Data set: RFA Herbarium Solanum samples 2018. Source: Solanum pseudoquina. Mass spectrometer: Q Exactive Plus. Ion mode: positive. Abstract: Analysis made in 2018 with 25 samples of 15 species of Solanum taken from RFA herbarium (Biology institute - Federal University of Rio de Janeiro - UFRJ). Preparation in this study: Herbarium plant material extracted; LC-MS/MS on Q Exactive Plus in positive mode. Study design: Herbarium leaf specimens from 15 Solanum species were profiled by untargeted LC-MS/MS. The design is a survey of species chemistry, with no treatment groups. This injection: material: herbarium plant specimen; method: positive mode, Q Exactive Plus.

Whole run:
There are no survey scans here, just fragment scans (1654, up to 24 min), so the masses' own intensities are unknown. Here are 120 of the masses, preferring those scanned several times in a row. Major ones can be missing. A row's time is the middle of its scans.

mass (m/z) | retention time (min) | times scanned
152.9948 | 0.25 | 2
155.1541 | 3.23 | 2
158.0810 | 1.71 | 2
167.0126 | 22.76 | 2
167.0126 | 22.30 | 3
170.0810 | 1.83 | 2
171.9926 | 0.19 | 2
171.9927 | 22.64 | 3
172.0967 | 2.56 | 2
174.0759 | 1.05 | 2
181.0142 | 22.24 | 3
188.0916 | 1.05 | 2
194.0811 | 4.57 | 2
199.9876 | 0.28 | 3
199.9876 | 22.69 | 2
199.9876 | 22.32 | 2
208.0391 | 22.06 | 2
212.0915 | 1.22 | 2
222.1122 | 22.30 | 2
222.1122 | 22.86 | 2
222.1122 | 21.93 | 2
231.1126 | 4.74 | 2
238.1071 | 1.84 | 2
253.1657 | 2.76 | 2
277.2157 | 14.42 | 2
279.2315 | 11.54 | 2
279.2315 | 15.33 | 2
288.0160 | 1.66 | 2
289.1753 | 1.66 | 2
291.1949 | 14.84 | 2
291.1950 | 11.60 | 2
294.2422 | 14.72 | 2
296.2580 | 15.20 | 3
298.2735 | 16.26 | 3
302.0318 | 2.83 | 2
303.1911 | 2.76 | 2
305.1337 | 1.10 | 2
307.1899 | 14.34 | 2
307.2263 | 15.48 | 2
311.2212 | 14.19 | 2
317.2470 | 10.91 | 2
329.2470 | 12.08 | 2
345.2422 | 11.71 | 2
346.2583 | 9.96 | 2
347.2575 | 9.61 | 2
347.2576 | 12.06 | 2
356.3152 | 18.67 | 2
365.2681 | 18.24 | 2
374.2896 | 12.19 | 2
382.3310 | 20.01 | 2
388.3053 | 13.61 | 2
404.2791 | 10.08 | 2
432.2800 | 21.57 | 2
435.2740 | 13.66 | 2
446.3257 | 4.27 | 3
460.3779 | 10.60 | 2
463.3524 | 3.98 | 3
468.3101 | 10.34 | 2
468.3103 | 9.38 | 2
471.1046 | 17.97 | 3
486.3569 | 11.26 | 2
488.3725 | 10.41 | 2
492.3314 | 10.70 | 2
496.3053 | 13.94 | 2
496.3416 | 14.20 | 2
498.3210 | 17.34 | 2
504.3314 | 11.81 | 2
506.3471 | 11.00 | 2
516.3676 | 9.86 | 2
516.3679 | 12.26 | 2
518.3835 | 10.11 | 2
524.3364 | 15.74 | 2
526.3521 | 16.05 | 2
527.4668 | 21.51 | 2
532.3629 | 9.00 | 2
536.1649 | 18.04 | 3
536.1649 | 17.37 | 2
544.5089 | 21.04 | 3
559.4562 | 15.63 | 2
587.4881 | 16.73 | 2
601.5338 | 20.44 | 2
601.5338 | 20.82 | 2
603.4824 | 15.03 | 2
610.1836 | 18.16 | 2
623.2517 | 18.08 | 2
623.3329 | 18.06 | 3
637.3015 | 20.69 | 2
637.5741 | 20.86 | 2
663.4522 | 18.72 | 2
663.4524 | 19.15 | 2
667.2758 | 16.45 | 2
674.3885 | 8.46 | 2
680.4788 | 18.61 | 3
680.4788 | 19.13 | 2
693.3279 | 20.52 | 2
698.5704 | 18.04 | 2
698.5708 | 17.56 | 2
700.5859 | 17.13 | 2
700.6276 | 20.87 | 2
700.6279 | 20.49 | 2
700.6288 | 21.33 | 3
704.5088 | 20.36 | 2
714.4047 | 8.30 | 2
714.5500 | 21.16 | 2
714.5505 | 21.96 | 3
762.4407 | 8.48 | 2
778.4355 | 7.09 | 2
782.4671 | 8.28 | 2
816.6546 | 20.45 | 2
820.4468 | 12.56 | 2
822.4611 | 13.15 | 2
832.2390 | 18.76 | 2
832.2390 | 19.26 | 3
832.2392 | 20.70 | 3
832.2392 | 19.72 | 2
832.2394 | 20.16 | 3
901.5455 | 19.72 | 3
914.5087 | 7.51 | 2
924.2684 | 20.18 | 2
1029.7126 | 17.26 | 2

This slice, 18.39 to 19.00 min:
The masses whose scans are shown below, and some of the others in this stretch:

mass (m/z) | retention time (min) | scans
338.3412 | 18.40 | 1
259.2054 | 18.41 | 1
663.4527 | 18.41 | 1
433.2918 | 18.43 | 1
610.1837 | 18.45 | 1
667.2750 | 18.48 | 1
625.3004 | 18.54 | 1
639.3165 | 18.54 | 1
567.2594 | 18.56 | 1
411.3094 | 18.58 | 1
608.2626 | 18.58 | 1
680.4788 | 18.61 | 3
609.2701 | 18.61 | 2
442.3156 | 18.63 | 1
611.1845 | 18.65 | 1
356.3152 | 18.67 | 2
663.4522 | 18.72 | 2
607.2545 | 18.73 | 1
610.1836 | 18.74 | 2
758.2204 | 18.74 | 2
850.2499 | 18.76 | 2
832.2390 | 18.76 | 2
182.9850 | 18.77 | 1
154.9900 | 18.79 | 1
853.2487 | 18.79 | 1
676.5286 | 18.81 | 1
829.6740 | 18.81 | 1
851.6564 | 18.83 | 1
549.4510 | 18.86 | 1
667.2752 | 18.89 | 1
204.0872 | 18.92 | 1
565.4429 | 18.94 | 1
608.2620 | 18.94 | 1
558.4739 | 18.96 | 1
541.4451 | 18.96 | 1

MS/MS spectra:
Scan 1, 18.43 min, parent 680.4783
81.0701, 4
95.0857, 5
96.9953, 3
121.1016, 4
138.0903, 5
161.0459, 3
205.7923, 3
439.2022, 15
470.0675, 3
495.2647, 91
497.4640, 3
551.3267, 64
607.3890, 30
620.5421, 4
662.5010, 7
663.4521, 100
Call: [M+NH4]+ of C42H63O4P, probably Tris(2,4-di-tert-butylphenyl)phosphate, CC(C)(C)c1ccc(OP(=O)(Oc2ccc(C(C)(C)C)cc2C(C)(C)C)Oc2ccc(C(C)(C)C)cc2C(C)(C)C)c(C(C)(C)C)c1.
Chance of each structure for C42H63O4P [M+NH4]+:
Tris(2,4-di-tert-butylphenyl)phosphate, CC(C)(C)c1ccc(OP(=O)(Oc2ccc(C(C)(C)C)cc2C(C)(C)C)Oc2ccc(C(C)(C)C)cc2C(C)(C)C)c(C(C)(C)C)c1: 0.71
tris(3,5-ditert-butylphenyl) phosphate, CC(C)(C)c1cc(OP(=O)(Oc2cc(C(C)(C)C)cc(C(C)(C)C)c2)Oc2cc(C(C)(C)C)cc(C(C)(C)C)c2)cc(C(C)(C)C)c1: 0.04
something else: 0.25
Peak formulas, by exact mass:
663.4521 C42H64O4P+ (NH3 lost)
607.3890 C38H56O4P+ (C4H11N lost)
551.3267 C34H48O4P+ (C8H19N lost)
495.2647 C30H40O4P+ (C12H27N lost)
439.2022 C26H32O4P+
121.1016 C9H13+
95.0857 C7H11+
81.0701 C6H9+

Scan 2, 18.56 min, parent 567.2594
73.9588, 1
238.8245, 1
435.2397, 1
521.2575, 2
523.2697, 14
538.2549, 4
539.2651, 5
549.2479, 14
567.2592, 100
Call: C33H35N4O5+; most likely C33H34N4O5 as [M+H]+. No structure assigned.
Chance of each structure for C33H34N4O5 [M+H]+:
C=Cc1c2[nH]c(c1C)C=C1NC(=C3c4[nH]c(c(C)c4C(=O)C3C(=O)O)C=c3[nH]c(c(C)c3C)=C2)C(CCC(=O)O)C1C: 0.08
C=CC1=c2cc(C)c([nH]2)=Cc2[nH]c(c(CCC(=O)O)c2C)C=c2[nH]c(c(C)c2CCC(=O)O)=C(C=O)c2cc(C)c1[nH]2: 0.04
something else: 0.88
Peak formulas, by exact mass:
567.2592 C33H35N4O5+ (precursor)
549.2479 C33H33N4O4+ (H2O lost)
539.2651 C32H35N4O4+ (CO lost)
523.2697 C32H35N4O3+ (CO2 lost)

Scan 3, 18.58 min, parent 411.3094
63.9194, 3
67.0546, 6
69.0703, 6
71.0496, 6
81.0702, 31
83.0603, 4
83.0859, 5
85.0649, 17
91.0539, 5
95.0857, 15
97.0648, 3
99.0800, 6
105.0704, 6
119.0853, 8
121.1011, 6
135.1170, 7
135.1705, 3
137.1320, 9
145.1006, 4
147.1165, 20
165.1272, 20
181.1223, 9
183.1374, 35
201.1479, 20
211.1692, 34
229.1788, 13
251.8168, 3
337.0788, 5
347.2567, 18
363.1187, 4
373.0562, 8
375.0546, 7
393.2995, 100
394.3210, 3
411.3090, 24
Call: Ion formula probably C24H43O5+.
Peak formulas, by exact mass:
411.3090 C24H43O5+ (precursor)
393.2995 C24H41O4+ (H2O lost)
347.2567 C22H35O3+
229.1788 C13H25O3+ (C11H18O2 lost)
211.1692 C13H23O2+
201.1479 C11H21O3+
183.1374 C11H19O2+
181.1223 C11H17O2+
165.1272 C11H17O+
147.1165 C11H15+
145.1006 C11H13+
137.1320 C10H17+
135.1170 C10H15+
121.1011 C9H13+
119.0853 C9H11+
105.0704 C8H9+
99.0800 C6H11O+
95.0857 C7H11+
91.0539 C7H7+
85.0649 C5H9O+
83.0859 C6H11+
81.0702 C6H9+
71.0496 C4H7O+
69.0703 C5H9+
67.0546 C5H7+

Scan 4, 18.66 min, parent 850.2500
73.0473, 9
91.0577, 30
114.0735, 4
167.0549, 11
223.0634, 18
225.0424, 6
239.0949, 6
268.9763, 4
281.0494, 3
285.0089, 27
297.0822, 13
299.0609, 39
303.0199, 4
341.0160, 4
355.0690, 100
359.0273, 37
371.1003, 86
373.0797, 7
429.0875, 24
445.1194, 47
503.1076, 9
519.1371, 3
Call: Reads as siloxane background ion.

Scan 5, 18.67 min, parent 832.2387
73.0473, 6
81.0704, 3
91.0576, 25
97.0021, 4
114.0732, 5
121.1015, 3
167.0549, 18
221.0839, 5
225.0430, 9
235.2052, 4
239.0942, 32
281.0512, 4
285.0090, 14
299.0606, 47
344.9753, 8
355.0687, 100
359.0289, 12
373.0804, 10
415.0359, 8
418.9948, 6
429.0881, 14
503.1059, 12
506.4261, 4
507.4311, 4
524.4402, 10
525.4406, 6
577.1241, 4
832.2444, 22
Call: Reads as siloxane background ion.

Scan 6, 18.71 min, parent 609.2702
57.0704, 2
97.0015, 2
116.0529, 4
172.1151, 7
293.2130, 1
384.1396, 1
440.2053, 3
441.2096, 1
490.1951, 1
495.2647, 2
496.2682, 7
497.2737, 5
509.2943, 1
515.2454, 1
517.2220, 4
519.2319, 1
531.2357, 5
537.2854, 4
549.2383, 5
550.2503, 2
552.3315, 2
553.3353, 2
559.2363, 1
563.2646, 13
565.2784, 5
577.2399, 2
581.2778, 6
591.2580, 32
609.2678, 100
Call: C35H37N4O6+; most likely C35H36N4O6 as [M+H]+. No structure assigned.
Peak formulas, by exact mass:
609.2678 C35H37N4O6+ (precursor)
591.2580 C35H35N4O5+ (H2O lost)
563.2646 C34H35N4O4+ (CH2O2 lost)
549.2383 C34H33N2O5+ (CH4N2O lost)
537.2854 C33H37N4O3+ (C2O3 lost)
531.2357 C30H33N3O6+•
517.2220 C32H29N4O3+ (C3H8O3 lost)
495.2647 C32H35N2O3+ (C3H2N2O3 lost)
440.2053 C25H30NO6+ (C10H7N3 lost)
57.0704 C4H9+

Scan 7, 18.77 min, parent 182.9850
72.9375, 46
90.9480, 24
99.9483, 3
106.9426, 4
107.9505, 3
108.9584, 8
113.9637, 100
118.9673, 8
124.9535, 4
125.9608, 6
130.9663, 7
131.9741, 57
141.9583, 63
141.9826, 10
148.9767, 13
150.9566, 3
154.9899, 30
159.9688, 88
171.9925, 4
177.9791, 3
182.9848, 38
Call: Reads as inorganic or metal-containing ion.

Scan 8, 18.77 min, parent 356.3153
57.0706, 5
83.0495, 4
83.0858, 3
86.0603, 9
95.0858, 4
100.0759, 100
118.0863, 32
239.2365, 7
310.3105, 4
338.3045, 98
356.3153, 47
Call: C21H42NO3+; most likely C21H41NO3 as [M+H]+. No structure assigned.
Peak formulas, by exact mass:
356.3153 C21H42NO3+ (precursor)
338.3045 C21H40NO2+ (H2O lost)
239.2365 C16H31O+ (C5H11NO2 lost)
118.0863 C5H12NO2+
100.0759 C5H10NO+
86.0603 C4H8NO+
57.0706 C4H9+

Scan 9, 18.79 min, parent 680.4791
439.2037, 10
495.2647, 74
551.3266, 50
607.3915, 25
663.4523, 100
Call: [M+NH4]+ of C42H63O4P, probably Tris(2,4-di-tert-butylphenyl)phosphate, CC(C)(C)c1ccc(OP(=O)(Oc2ccc(C(C)(C)C)cc2C(C)(C)C)Oc2ccc(C(C)(C)C)cc2C(C)(C)C)c(C(C)(C)C)c1. Likely class: Organic phosphoric acids and derivatives.
Chance of each structure for C42H63O4P [M+NH4]+:
Tris(2,4-di-tert-butylphenyl)phosphate, CC(C)(C)c1ccc(OP(=O)(Oc2ccc(C(C)(C)C)cc2C(C)(C)C)Oc2ccc(C(C)(C)C)cc2C(C)(C)C)c(C(C)(C)C)c1: 0.72
tris(3,5-ditert-butylphenyl) phosphate, CC(C)(C)c1cc(OP(=O)(Oc2cc(C(C)(C)C)cc(C(C)(C)C)c2)Oc2cc(C(C)(C)C)cc(C(C)(C)C)c2)cc(C(C)(C)C)c1: 0.04
something else: 0.24
Peak formulas, by exact mass:
663.4523 C42H64O4P+ (NH3 lost)
607.3915 C38H56O4P+ (C4H11N lost)
551.3266 C34H48O4P+ (C8H19N lost)
495.2647 C30H40O4P+ (C12H27N lost)
439.2037 C26H32O4P+

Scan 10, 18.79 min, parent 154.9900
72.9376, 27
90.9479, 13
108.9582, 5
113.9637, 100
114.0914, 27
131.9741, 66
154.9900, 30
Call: Reads as inorganic or metal-containing ion.

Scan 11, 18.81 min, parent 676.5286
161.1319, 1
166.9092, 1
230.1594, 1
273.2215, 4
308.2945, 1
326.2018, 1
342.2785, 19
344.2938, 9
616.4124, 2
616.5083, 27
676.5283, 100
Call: Neutral losses: C2H4O2 to 616.5083. Ranked ion formulas (unconfirmed): C44H70NO4+ 0.73. Assuming C44H70NO4+: fragments: 616.5083 C42H66NO2+, 344.2938 C23H38NO+, 342.2785 C23H36NO+, 308.2945 C20H38NO+, 273.2215 C19H29O+. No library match.

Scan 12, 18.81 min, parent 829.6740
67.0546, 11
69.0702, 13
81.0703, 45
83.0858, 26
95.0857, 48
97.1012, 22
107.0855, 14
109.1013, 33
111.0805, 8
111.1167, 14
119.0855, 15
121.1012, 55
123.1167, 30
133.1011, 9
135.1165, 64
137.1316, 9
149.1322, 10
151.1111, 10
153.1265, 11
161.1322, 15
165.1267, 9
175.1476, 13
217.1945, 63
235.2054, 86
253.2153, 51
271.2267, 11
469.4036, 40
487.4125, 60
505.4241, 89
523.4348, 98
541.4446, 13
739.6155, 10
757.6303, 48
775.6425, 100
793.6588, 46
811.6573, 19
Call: C48H93O10+; most likely C48H92O10 as [M+H]+. No structure assigned. Likely class: Fatty Acyls.
Peak formulas, by exact mass:
775.6425 C48H87O7+ (3 H2O lost)
541.4446 C32H61O6+
523.4348 C32H59O5+
271.2267 C16H31O3+
253.2153 C16H29O2+
235.2054 C16H27O+
217.1945 C16H25+
175.1476 C13H19+
165.1267 C11H17O+
161.1322 C12H17+
153.1265 C10H17O+
151.1111 C10H15O+
149.1322 C11H17+
137.1316 C10H17+
135.1165 C10H15+
133.1011 C10H13+
123.1167 C9H15+
121.1012 C9H13+
119.0855 C9H11+
111.1167 C8H15+
111.0805 C7H11O+
109.1013 C8H13+
107.0855 C8H11+
97.1012 C7H13+
95.0857 C7H11+
83.0858 C6H11+
81.0703 C6H9+
69.0702 C5H9+
67.0546 C5H7+

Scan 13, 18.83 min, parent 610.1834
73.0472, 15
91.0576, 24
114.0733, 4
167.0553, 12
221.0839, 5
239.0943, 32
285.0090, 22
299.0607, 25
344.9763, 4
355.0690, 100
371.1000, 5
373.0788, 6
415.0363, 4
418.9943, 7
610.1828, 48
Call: Reads as siloxane background ion.

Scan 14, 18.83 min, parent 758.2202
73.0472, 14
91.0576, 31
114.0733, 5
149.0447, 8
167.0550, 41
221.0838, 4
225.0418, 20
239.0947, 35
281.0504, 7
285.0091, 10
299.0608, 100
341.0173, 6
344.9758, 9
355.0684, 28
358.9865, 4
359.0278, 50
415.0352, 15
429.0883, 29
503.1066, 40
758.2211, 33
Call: Reads as siloxane background ion.

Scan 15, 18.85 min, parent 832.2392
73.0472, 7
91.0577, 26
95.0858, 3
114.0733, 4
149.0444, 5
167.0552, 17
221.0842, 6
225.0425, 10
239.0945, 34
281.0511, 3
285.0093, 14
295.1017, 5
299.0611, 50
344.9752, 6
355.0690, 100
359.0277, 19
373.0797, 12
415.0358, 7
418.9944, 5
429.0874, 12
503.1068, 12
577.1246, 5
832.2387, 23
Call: Reads as siloxane background ion.

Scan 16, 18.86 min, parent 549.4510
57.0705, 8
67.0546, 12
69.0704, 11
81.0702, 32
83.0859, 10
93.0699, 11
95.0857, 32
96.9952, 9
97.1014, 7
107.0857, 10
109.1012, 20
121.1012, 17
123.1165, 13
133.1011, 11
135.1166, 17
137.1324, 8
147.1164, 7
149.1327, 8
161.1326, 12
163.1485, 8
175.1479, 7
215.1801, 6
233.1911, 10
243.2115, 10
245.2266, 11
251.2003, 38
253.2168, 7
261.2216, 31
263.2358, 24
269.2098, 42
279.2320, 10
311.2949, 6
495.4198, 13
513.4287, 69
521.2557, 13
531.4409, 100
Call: C34H61O5+; most likely C34H60O5 as [M+H]+. No structure assigned.
Peak formulas, by exact mass:
531.4409 C34H59O4+ (H2O lost)
513.4287 C34H57O3+ (2 H2O lost)
495.4198 C34H55O2+ (3 H2O lost)
311.2949 C20H39O2+
279.2320 C18H31O2+
269.2098 C16H29O3+
263.2358 C18H31O+
261.2216 C18H29O+
253.2168 C16H29O2+
251.2003 C16H27O2+
245.2266 C18H29+
215.1801 C16H23+
175.1479 C13H19+
163.1485 C12H19+
161.1326 C12H17+
149.1327 C11H17+
147.1164 C11H15+
137.1324 C10H17+
135.1166 C10H15+
133.1011 C10H13+
123.1165 C9H15+
121.1012 C9H13+
109.1012 C8H13+
107.0857 C8H11+
97.1014 C7H13+
95.0857 C7H11+
93.0699 C7H9+
83.0859 C6H11+
81.0702 C6H9+
69.0704 C5H9+
67.0546 C5H7+
57.0705 C4H9+

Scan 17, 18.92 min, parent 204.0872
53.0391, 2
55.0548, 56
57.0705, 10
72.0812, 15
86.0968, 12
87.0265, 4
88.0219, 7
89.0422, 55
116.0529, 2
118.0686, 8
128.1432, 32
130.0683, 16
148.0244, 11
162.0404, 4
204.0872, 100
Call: Ion formula C9H18NS2+; adduct and structure open.
Peak formulas, by exact mass:
204.0872 C9H18NS2+ (precursor)
162.0404 C6H12NS2+ (C3H6 lost)
148.0244 C5H10NS2+ (C4H8 lost)
130.0683 C6H12NS+ (C3H6S lost)
128.1432 C8H18N+ (CS2 lost)
118.0686 C5H12NS+ (C4H6S lost)
89.0422 C4H9S+ (C5H9NS lost)
88.0219 C3H6NS+ (C6H12S lost)
87.0265 C4H7S+ (C5H11NS lost)
86.0968 C5H12N+ (C4H6S2 lost)
72.0812 C4H10N+ (C5H8S2 lost)
57.0705 C4H9+ (C5H9NS2 lost)
55.0548 C4H7+ (C5H11NS2 lost)

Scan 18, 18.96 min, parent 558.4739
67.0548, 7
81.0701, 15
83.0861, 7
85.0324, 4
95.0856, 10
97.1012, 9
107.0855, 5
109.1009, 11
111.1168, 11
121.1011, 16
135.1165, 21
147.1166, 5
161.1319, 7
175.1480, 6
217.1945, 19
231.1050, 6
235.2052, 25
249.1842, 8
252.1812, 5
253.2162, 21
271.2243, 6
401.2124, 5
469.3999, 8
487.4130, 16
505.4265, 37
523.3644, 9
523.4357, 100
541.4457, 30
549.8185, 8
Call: C32H64NO6+; most likely C32H60O6 as [M+NH4]+. No structure assigned.
Chance of each structure for C32H60O6 [M+NH4]+:
Malyngolide dimer, CCCCCCCCCC1(CO)CCC(C)C(=O)OC(CO)(CCCCCCCCC)CCC(C)C(=O)O1: 0.15
something else: 0.85
Peak formulas, by exact mass:
541.4457 C32H61O6+ (NH3 lost)
523.4357 C32H59O5+ (H2O + NH3 lost)
487.4130 C32H55O3+
253.2162 C16H29O2+
252.1812 C11H26NO5+
249.1842 C16H25O2+
235.2052 C16H27O+
217.1945 C16H25+
175.1480 C13H19+
161.1319 C12H17+
147.1166 C11H15+
135.1165 C10H15+
121.1011 C9H13+
111.1168 C8H15+
109.1009 C8H13+
107.0855 C8H11+
97.1012 C7H13+
95.0856 C7H11+
83.0861 C6H11+
81.0701 C6H9+
67.0548 C5H7+

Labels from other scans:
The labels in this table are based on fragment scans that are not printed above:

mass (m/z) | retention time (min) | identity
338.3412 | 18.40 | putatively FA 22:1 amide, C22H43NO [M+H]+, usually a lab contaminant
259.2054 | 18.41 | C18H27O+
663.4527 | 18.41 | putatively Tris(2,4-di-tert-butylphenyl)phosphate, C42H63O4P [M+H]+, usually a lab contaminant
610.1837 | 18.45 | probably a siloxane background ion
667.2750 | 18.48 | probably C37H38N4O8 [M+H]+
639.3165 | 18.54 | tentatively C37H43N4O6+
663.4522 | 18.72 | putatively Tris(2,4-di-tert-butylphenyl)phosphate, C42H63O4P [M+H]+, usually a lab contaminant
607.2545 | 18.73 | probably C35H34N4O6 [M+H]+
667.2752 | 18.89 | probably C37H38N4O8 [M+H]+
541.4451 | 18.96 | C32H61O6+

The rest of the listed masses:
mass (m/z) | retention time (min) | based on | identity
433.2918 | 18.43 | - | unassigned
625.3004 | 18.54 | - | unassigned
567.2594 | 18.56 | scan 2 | probably C33H34N4O5 [M+H]+
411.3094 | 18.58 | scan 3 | tentatively C24H43O5+
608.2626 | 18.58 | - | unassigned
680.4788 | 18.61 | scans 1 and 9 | likely Tris(2,4-di-tert-butylphenyl)phosphate, C42H63O4P [M+NH4]+, usually a lab contaminant
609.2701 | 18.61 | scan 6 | probably C35H36N4O6 [M+H]+
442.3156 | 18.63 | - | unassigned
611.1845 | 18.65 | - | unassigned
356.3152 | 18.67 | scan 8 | probably C21H41NO3 [M+H]+
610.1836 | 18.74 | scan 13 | probably a siloxane background ion
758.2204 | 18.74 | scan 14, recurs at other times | probably a siloxane background ion (perhaps background, or a peak's tail)
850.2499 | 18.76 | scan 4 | probably a siloxane background ion
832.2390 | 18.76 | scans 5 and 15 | probably a siloxane background ion
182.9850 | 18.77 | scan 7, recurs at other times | probably an inorganic or metal-containing ion (perhaps background, or a peak's tail)
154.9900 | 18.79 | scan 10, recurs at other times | probably an inorganic or metal-containing ion (perhaps background, or a peak's tail)
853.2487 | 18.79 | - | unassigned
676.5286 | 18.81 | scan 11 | unassigned
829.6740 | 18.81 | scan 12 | probably C48H92O10 [M+H]+
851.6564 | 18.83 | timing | probably [M+Na]+ of the molecule that gives 829.6740 (C48H92O10)
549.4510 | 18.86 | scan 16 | probably C34H60O5 [M+H]+
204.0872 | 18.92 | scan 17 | C9H18NS2+
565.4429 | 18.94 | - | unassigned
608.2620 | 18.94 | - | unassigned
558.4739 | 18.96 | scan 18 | probably C32H60O6 [M+NH4]+

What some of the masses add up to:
- At 18.81 min, 2 masses probably come from one molecule, C48H92O10: 829.6740 [M+H]+ and 851.6564 [M+Na]+.